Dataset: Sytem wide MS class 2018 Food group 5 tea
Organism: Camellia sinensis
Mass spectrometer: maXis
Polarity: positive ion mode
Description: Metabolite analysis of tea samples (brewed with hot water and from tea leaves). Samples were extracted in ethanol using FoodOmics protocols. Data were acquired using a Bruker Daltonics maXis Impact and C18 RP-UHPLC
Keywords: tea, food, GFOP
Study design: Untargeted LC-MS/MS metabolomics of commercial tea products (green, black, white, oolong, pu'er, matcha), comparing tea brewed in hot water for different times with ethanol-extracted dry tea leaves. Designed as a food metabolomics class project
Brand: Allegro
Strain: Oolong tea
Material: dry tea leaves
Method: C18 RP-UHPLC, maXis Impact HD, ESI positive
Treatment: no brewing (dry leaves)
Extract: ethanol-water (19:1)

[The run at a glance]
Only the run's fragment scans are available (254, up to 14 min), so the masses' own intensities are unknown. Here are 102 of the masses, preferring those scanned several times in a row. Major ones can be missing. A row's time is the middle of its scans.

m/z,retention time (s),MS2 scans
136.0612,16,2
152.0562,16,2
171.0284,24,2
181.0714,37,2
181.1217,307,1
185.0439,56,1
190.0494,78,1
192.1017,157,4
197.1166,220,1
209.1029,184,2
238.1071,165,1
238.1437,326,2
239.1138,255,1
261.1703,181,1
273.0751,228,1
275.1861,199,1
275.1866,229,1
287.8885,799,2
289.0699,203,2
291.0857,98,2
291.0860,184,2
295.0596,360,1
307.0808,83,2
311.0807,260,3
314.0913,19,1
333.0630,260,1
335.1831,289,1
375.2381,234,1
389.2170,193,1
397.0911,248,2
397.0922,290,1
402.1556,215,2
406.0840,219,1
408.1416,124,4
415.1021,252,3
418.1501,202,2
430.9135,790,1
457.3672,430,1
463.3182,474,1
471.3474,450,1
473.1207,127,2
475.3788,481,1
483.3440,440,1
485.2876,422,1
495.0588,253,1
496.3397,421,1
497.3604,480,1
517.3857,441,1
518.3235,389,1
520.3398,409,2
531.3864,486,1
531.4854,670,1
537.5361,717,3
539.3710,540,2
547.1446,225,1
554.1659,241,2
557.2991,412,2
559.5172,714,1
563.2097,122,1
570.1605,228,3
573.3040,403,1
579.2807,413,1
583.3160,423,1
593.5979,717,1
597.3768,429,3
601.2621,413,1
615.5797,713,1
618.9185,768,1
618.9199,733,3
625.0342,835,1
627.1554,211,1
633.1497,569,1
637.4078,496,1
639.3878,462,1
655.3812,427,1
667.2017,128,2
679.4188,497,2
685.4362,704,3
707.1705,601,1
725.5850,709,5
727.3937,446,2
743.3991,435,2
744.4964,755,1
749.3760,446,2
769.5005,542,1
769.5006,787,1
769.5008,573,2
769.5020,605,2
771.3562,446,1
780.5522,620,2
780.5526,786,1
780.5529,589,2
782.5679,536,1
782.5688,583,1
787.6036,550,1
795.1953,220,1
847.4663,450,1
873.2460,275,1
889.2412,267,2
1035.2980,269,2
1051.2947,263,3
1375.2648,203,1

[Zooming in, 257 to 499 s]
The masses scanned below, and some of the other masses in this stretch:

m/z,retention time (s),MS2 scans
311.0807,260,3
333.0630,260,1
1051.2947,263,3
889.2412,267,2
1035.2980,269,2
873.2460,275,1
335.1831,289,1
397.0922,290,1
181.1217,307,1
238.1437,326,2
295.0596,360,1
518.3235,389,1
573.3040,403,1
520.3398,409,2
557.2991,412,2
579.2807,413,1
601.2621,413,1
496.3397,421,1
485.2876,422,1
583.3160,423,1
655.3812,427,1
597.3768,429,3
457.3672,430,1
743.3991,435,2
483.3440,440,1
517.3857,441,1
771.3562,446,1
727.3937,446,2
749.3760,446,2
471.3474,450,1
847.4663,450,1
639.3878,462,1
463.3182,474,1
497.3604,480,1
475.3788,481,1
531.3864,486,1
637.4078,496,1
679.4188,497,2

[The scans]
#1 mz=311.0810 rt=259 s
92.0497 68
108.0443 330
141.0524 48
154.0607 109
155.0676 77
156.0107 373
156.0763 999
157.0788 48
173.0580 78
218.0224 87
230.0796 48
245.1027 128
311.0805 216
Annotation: [M+H]+ of C12H14N4O4S, probably Sulfadimethoxine, COc1cc(NS(=O)(=O)c2ccc(N)cc2)nc(OC)n1. (p = 0.79).
Peak formulas, by exact mass: 92.0497: C6H6N+ (piece *c1ccc(N)cc1); 108.0443: C6H6NO+; 154.0607: C6H8N3O2+ (piece *Nc1cc(OC)nc(OC)n1); 156.0107: C6H6NO2S+ (piece *S(=O)(=O)c1ccc(N)cc1); 156.0763: C6H10N3O2+ (piece *Nc1cc(OC)nc(OC)n1); 218.0224: C6H8N3O4S+ (piece *S(=O)(=O)Nc1cc(OC)nc(OC)n1); 245.1027: C12H13N4O2+ (H2O2S lost); 311.0805: precursor
Candidates for C12H14N4O4S [M+H]+, with the chance of each: Sulfadimethoxine, COc1cc(NS(=O)(=O)c2ccc(N)cc2)nc(OC)n1 (79%); sulphamoprine, COc1cc(OC)nc(NS(=O)(=O)c2ccc(N)cc2)n1 (9%); Sulfadoxine, COc1ncnc(NS(=O)(=O)c2ccc(N)cc2)c1OC (5%); something else (7%)

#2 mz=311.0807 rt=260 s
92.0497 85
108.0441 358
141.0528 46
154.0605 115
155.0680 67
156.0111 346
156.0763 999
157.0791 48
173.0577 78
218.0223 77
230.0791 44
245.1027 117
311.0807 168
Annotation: [M+H]+ of C12H14N4O4S, probably Sulfadimethoxine, COc1cc(NS(=O)(=O)c2ccc(N)cc2)nc(OC)n1. (p = 0.79). Class: Benzene and substituted derivatives.
Peak formulas, by exact mass: 92.0497: C6H6N+ (piece *c1ccc(N)cc1); 108.0441: C6H6NO+; 154.0605: C6H8N3O2+ (piece *Nc1cc(OC)nc(OC)n1); 156.0111: C6H6NO2S+ (piece *S(=O)(=O)c1ccc(N)cc1); 156.0763: C6H10N3O2+ (piece *Nc1cc(OC)nc(OC)n1); 218.0223: C6H8N3O4S+ (piece *S(=O)(=O)Nc1cc(OC)nc(OC)n1); 245.1027: C12H13N4O2+ (H2O2S lost); 311.0807: precursor
Candidates for C12H14N4O4S [M+H]+, with the chance of each: Sulfadimethoxine, COc1cc(NS(=O)(=O)c2ccc(N)cc2)nc(OC)n1 (79%); sulphamoprine, COc1cc(OC)nc(NS(=O)(=O)c2ccc(N)cc2)n1 (9%); Sulfadoxine, COc1ncnc(NS(=O)(=O)c2ccc(N)cc2)c1OC (5%); something else (7%)

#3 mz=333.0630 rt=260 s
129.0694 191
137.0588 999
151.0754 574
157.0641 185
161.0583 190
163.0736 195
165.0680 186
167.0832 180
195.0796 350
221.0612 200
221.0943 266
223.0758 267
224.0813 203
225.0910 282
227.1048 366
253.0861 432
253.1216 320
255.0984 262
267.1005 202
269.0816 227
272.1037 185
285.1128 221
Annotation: Elutes with scan 1, and together they fit one molecule, C12H14N4O4S, as [M+H]+ there and [M+Na]+ here. [M+Na]+ of C12H14N4O4S, probably Sulfadimethoxine, COc1cc(NS(=O)(=O)c2ccc(N)cc2)nc(OC)n1. (p = 0.74). Class: Benzene and substituted derivatives. This ion alone may not settle the call.
Peak formulas, by exact mass: 129.0694: C10H9+; 137.0588: C8H9O2+ (C4H5N4NaO2S lost); 151.0754: C9H11O2+ (C3H3N4NaO2S lost); 161.0583: C10H9O2+ (C2H5N4NaO2S lost); 223.0758: C10H13N3OS+•; 255.0984: C12H14N3NaO2+•

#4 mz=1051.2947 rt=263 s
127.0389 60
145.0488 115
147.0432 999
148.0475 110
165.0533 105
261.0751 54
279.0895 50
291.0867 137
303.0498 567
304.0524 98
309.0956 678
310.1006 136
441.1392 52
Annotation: Likely formula C47H54O27 ([M+H]+, ion C47H55O27+). (p = 0.97). Class: Flavonoids.
Peak formulas, by exact mass: 127.0389: C6H7O3+; 145.0488: C6H9O4+; 147.0432: C9H7O2+; 165.0533: C9H9O3+; 261.0751: C14H13O5+; 291.0867: C15H15O6+; 303.0498: C15H11O7+; 309.0956: C15H17O7+; 441.1392: C20H25O11+
Candidates for C47H54O27 [M+H]+, with the chance of each: Camelliquercetiside A, CC1OC(OCC2OC(Oc3c(-c4ccc(O)c(O)c4)oc4cc(O)cc(O)c4c3=O)C(OC(=O)C=Cc3ccc(O)cc3)C(OC3OCC(O)C(O)C3O)C2O)C(O)C(OC2OC(CO)C(O)C(O)C2O)C1O (11%); something else (89%)

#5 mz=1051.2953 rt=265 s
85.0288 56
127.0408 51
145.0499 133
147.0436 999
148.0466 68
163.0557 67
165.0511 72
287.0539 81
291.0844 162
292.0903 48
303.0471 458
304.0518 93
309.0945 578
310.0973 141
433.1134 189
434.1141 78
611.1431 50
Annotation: Likely formula C47H54O27 ([M+H]+, ion C47H55O27+). (p = 0.95). Class: Flavonoids.
Peak formulas, by exact mass: 85.0288: C4H5O2+; 145.0499: C6H9O4+; 147.0436: C9H7O2+; 287.0539: C15H11O6+; 291.0844: C15H15O6+; 303.0471: C15H11O7+; 309.0945: C15H17O7+; 433.1134: C21H21O10+; 611.1431: C23H31O19+
Candidates for C47H54O27 [M+H]+, with the chance of each: Camelliquercetiside A, CC1OC(OCC2OC(Oc3c(-c4ccc(O)c(O)c4)oc4cc(O)cc(O)c4c3=O)C(OC(=O)C=Cc3ccc(O)cc3)C(OC3OCC(O)C(O)C3O)C2O)C(O)C(OC2OC(CO)C(O)C(O)C2O)C1O (11%); something else (89%)

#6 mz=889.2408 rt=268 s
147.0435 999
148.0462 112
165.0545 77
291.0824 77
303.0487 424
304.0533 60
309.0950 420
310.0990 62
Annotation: [M+H]+, C41H44O22, O(CC1OC(Oc2c(-c3ccc(O)c(O)c3)oc3cc(O)cc(O)c3c2=O)C(OC(=O)C=Cc2ccc(O)cc2)C(OC2OCC(O)C(O)C2O)C1O)C1OC(C)C(O)C(O)C1O, camelliquercetiside C [level 2] No standard was run, so an isomer is possible. Class: Phenylpropanoids and polyketides / Flavonoids.
Peak formulas, by exact mass: 147.0435: C9H7O2+; 165.0545: C9H9O3+; 303.0487: C15H11O7+; 309.0950: C15H17O7+

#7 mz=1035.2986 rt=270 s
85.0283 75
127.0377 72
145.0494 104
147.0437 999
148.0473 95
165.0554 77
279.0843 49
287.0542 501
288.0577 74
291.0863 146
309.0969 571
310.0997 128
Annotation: [M+H]+ of C47H54O26; a weak lead is CC1OC(OCC2OC(Oc3c(-c4ccc(O)cc4)oc4cc(O)cc(O)c4c3=O)C(OC(=O)C=Cc3ccc(O)cc3)C(OC3OCC(O)C(O)C3O)C2O)C(O)C(OC2OC(CO)C(O)C(O)C2O)C1O or something close to it. (p = 0.53). Class: Flavonoids.
Peak formulas, by exact mass: 85.0283: C4H5O2+; 127.0377: C6H7O3+; 145.0494: C6H9O4+; 147.0437: C9H7O2+; 279.0843: C14H15O6+; 287.0542: C15H11O6+; 291.0863: C15H15O6+; 309.0969: C15H17O7+
Candidates for C47H54O26 [M+H]+, with the chance of each: CC1OC(OCC2OC(Oc3c(-c4ccc(O)cc4)oc4cc(O)cc(O)c4c3=O)C(OC(=O)C=Cc3ccc(O)cc3)C(OC3OCC(O)C(O)C3O)C2O)C(O)C(OC2OC(CO)C(O)C(O)C2O)C1O (40%); CC1OC(OCC2OC(Oc3c(-c4ccc(O)cc4)oc4cc(O)cc(O)c4c3=O)C(OC(=O)C=Cc3ccc(O)cc3)C(OC3OC(CO)C(O)C(O)C3O)C2O)C(O)C(OC2OCC(O)C(O)C2O)C1O (in silico) (4%); something else (56%)

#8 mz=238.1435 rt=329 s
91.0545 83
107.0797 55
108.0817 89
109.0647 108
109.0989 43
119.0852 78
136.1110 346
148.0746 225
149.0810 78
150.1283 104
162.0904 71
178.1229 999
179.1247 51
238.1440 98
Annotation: Likely formula C13H19NO3 ([M+H]+, ion C13H20NO3+). (p = 0.85).
Peak formulas, by exact mass: 91.0545: C7H7+ (C6H13NO3 lost); 109.0647: C7H9O+ (C6H11NO2 lost); 119.0852: C9H11+ (C4H9NO3 lost); 136.1110: C9H14N+ (C4H6O3 lost); 148.0746: C9H10NO+ (C4H10O2 lost); 150.1283: C10H16N+ (C3H4O3 lost); 162.0904: C10H12NO+ (C3H8O2 lost); 178.1229: C11H16NO+ (C2H4O2 lost); 238.1440: precursor

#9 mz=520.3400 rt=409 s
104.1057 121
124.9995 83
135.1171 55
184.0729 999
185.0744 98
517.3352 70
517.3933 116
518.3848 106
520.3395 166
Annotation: Lipid: LPC 18:2 (C26H50NO7P, [M+H]+). Double-bond position and branching are not determined.
Peak formulas, by exact mass: 104.1057: C5H14NO+; 124.9995: C2H6O4P+; 135.1171: C10H15+; 184.0729: C5H15NO4P+; 520.3395: precursor

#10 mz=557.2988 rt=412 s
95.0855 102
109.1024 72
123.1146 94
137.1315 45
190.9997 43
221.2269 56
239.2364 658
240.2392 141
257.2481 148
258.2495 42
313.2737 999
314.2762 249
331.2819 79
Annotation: A weak lead: SQMG 16:0, C25H48O11S, [M+H]+. (p = 0.66).
Peak formulas, by exact mass: 95.0855: C7H11+; 137.1315: C10H17+; 190.9997: C6H7O5S+; 221.2269: C16H29+; 239.2364: C16H31O+; 257.2481: C16H33O2+; 313.2737: C19H37O3+; 331.2819: C19H39O4+

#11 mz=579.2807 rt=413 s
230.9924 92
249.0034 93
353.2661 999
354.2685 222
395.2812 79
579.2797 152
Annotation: Appears at about the same time as scan 10, and the two masses fit one molecule, C25H48O11S, as [M+H]+ there and [M+Na]+ here. Probably SQMG 16:0, C25H48O11S, as [M+Na]+. (p = 0.75).
Peak formulas, by exact mass: 395.2812: C20H43O5S+ (C5H5NaO6 lost); 579.2797: precursor

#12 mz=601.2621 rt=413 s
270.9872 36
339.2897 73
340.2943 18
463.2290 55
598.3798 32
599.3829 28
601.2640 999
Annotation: Appears at about the same time as scan 11, and the two masses fit one molecule, C25H48O11S, as [M+Na]+ there and [M+2Na-H]+ here. From this scan alone: Ranked ion formulas (unconfirmed): C30H42NaO11+, score 0.14.

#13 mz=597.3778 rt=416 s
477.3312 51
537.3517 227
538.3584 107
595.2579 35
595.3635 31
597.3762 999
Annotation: Likely formula C34H54O7 ([M+Na]+, ion C34H54NaO7+). (p = 0.98).
Peak formulas, by exact mass: 537.3517: C32H50NaO5+ (C2H4O2 lost); 538.3584: C32H51NaO5+•; 597.3762: precursor

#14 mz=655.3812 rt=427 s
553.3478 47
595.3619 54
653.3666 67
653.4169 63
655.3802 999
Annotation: Ion formula C36H56NaO9+; adduct and structure open.

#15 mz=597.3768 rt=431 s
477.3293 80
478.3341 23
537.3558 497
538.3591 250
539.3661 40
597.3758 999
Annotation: Likely formula C34H54O7 ([M+Na]+, ion C34H54NaO7+). (p = 0.99).
Peak formulas, by exact mass: 477.3293: C30H46NaO3+ (C4H8O4 lost); 538.3591: C32H51NaO5+•; 539.3661: C32H52NaO5+ (C2H2O2 lost); 597.3758: precursor

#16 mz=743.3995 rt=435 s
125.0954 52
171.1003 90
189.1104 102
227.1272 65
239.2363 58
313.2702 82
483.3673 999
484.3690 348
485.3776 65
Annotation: A weak lead: PI 25:1;O2, C34H63O15P, [M+H]+. (p = 0.67).
Peak formulas, by exact mass: 125.0954: C8H13O+; 171.1003: C9H15O3+; 189.1104: C9H17O4+; 227.1272: C12H19O4+; 239.2363: C16H31O+; 313.2702: C19H37O3+; 483.3673: C28H51O6+

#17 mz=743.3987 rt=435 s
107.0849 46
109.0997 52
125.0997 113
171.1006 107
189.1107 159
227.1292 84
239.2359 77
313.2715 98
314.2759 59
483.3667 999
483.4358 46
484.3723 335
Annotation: A weak lead: PI 25:1;O2, C34H63O15P, [M+H]+. (p = 0.67).
Peak formulas, by exact mass: 107.0849: C8H11+; 109.0997: C8H13+; 171.1006: C9H15O3+; 189.1107: C9H17O4+; 239.2359: C16H31O+; 313.2715: C19H37O3+; 483.3667: C28H51O6+; 483.4358: C30H59O4+

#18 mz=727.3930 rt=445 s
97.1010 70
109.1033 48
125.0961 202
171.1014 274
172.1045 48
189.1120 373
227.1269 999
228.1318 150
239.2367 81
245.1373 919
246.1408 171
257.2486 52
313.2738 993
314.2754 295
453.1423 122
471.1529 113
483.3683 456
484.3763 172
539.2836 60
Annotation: A weak lead: SQDG 25:1;O2, C34H62O14S, [M+H]+. (p = 0.53).
Peak formulas, by exact mass: 97.1010: C7H13+; 125.0961: C8H13O+; 171.1014: C9H15O3+; 189.1120: C9H17O4+; 227.1269: C12H19O4+; 239.2367: C16H31O+; 245.1373: C12H21O5+; 313.2738: C19H37O3+; 453.1423: C18H29O11S+; 471.1529: C18H31O12S+; 483.3683: C28H51O6+; 539.2836: C25H47O10S+ (C9H16O4 lost)

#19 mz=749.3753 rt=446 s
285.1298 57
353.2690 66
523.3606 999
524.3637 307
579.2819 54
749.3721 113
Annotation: Comes out with scan 18, and the two masses fit one molecule, C34H62O14S, as [M+H]+ there and [M+Na]+ here. A weak lead: SQDG 25:1;O2, C34H62O14S, [M+Na]+. This ion alone may not settle the call. (p = 0.73).
Peak formulas, by exact mass: 353.2690: C21H37O4+; 749.3721: precursor

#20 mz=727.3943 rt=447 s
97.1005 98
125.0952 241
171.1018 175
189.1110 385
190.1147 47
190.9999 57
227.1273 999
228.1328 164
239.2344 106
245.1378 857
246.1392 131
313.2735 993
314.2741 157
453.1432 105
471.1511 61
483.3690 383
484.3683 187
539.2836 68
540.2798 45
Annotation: A weak lead: SQDG 25:1;O2, C34H62O14S, [M+H]+. (p = 0.53).
Peak formulas, by exact mass: 97.1005: C7H13+; 125.0952: C8H13O+; 171.1018: C9H15O3+; 189.1110: C9H17O4+; 190.9999: C6H7O5S+; 227.1273: C12H19O4+; 239.2344: C16H31O+; 245.1378: C12H21O5+; 313.2735: C19H37O3+; 453.1432: C18H29O11S+; 471.1511: C18H31O12S+; 483.3690: C28H51O6+; 484.3683: C32H52OS+•; 539.2836: C25H47O10S+ (C9H16O4 lost)

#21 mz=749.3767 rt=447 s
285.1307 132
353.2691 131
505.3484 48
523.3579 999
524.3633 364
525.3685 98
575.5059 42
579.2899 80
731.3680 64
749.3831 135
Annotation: Elutes with scan 18, and together they fit one molecule, C34H62O14S, as [M+H]+ there and [M+Na]+ here. A weak lead: SQDG 25:1;O2, C34H62O14S, [M+Na]+. This ion alone may not settle the call. (p = 0.70).
Peak formulas, by exact mass: 353.2691: C21H37O4+

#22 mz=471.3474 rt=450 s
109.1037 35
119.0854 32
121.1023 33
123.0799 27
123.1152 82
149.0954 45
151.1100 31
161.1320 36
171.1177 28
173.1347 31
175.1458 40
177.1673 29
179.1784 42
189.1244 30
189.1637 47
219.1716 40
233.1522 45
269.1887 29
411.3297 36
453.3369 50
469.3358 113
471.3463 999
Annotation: Ion formula C30H47O4+; adduct and structure open.

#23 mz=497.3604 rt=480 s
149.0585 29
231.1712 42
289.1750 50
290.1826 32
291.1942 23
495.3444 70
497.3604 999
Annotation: Likely formula C30H50O4 ([M+Na]+, ion C30H50NaO4+). This ion alone may not settle the call. (p = 0.81).
Peak formulas, by exact mass: 149.0585: C9H9O2+; 231.1712: C14H24NaO+; 289.1750: C16H26NaO3+; 291.1942: C18H27O3+; 497.3604: precursor

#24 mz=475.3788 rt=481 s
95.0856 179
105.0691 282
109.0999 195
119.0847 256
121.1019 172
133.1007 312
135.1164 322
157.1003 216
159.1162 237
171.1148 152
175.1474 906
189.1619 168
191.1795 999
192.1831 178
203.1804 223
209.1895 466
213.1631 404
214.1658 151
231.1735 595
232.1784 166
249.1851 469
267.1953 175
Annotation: Comes out with scan 23, and together they fit one molecule, C30H50O4, as [M+Na]+ there and [M+H]+ here. The ion is then C30H51O4+.
Peak formulas, by exact mass: 95.0856: C7H11+; 105.0691: C8H9+; 109.0999: C8H13+; 119.0847: C9H11+; 121.1019: C9H13+; 133.1007: C10H13+; 135.1164: C10H15+; 157.1003: C12H13+; 159.1162: C12H15+; 175.1474: C13H19+; 189.1619: C14H21+; 191.1795: C14H23+; 209.1895: C14H25O+; 213.1631: C16H21+; 231.1735: C16H23O+; 249.1851: C16H25O2+; 267.1953: C16H27O3+
Candidates for C30H50O4 [M+H]+, with the chance of each: CCC=CCC=CCC=CCC=CCCC(=O)OC(CCCCCC)CCCCCCC(=O)O (46%); 9-[(Z)-tetradec-9-enoyl]oxyhexadeca-7,10,13-trienoic acid, CCC=CCC=CC(C=CCCCCCC(=O)O)OC(=O)CCCCCCCC=CCCCC (24%); something else (30%)

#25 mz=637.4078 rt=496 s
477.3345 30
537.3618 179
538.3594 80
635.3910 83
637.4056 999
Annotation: Likely formula C37H58O7 ([M+Na]+, ion C37H58NaO7+).

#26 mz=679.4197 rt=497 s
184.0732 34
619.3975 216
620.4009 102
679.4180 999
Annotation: Best ion formula, uncertain: C39H60NaO8+. (p = 0.51)

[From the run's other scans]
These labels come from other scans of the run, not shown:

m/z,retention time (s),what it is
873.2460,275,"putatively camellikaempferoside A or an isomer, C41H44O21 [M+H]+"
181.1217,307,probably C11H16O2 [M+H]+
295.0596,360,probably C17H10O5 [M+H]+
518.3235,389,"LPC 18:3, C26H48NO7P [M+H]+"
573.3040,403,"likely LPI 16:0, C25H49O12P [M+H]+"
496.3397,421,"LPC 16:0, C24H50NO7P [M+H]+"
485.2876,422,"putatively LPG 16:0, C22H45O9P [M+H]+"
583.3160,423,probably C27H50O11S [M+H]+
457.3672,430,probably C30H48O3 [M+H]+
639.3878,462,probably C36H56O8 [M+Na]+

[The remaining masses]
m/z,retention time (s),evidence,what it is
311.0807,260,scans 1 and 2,"likely Sulfadimethoxine, C12H14N4O4S [M+H]+, often an added standard"
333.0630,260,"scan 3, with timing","probably [M+Na]+ of the molecule that gives 311.0807 (likely Sulfadimethoxine), often an added standard"
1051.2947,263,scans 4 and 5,probably C47H54O27 [M+H]+
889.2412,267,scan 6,"putatively camelliquercetiside C or an isomer, C41H44O22 [M+H]+"
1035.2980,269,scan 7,"tentatively CC1OC(OCC2OC(Oc3c(-c4ccc(O)cc4)oc4cc(O)cc(O)c4c3=O)C(OC(=O)C=Cc3ccc(O)cc3)C(OC3OCC(O)C(O)C3O)C2O)C(O)C(OC2OC(CO)C(O)C(O)C2O)C1O or an isomer, C47H54O26 [M+H]+"
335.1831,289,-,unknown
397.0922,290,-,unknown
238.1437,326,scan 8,probably C13H19NO3 [M+H]+
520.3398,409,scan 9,"LPC 18:2, C26H50NO7P [M+H]+"
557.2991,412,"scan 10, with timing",probably [M+H]+ of the molecule that gives 579.2807 (likely SQMG 16:0)
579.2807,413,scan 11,"likely SQMG 16:0, C25H48O11S [M+Na]+"
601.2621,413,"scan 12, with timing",probably [M+2Na-H]+ of the molecule that gives 579.2807 (likely SQMG 16:0)
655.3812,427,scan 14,probably C36H56NaO9+
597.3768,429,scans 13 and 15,probably C34H54O7 [M+Na]+
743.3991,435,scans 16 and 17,"tentatively PI 25:1;O2, C34H63O15P [M+H]+"
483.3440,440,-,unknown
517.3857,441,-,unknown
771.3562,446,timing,probably [M+2Na-H]+ of the molecule that gives 727.3937 (tentatively SQDG 25:1;O2)
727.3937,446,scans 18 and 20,"tentatively SQDG 25:1;O2, C34H62O14S [M+H]+"
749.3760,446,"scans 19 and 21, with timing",probably [M+Na]+ of the molecule that gives 727.3937 (tentatively SQDG 25:1;O2)
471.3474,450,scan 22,probably C30H47O4+
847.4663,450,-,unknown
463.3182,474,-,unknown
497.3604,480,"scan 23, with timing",probably [M+Na]+ of the molecule that gives 475.3788 (C30H50O4)
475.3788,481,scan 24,probably C30H50O4 [M+H]+
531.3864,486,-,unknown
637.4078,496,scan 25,probably C37H58O7 [M+Na]+
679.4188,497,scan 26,tentatively C39H60NaO8+

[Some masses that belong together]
- At 260 s, 2 masses probably come from one molecule, likely Sulfadimethoxine (C12H14N4O4S), often an added standard: 311.0807 [M+H]+ and 333.0630 [M+Na]+.
- At 413 s, 3 masses probably come from one molecule, likely SQMG 16:0 (C25H48O11S): 579.2807 [M+Na]+, 557.2991 [M+H]+ and 601.2621 [M+2Na-H]+.
- At 446 s, 3 masses probably come from one molecule, tentatively SQDG 25:1;O2 (C34H62O14S): 727.3937 [M+H]+, 749.3760 [M+Na]+ and 771.3562 [M+2Na-H]+.
- At 481 s, 2 masses probably come from one molecule, C30H50O4: 475.3788 [M+H]+ and 497.3604 [M+Na]+.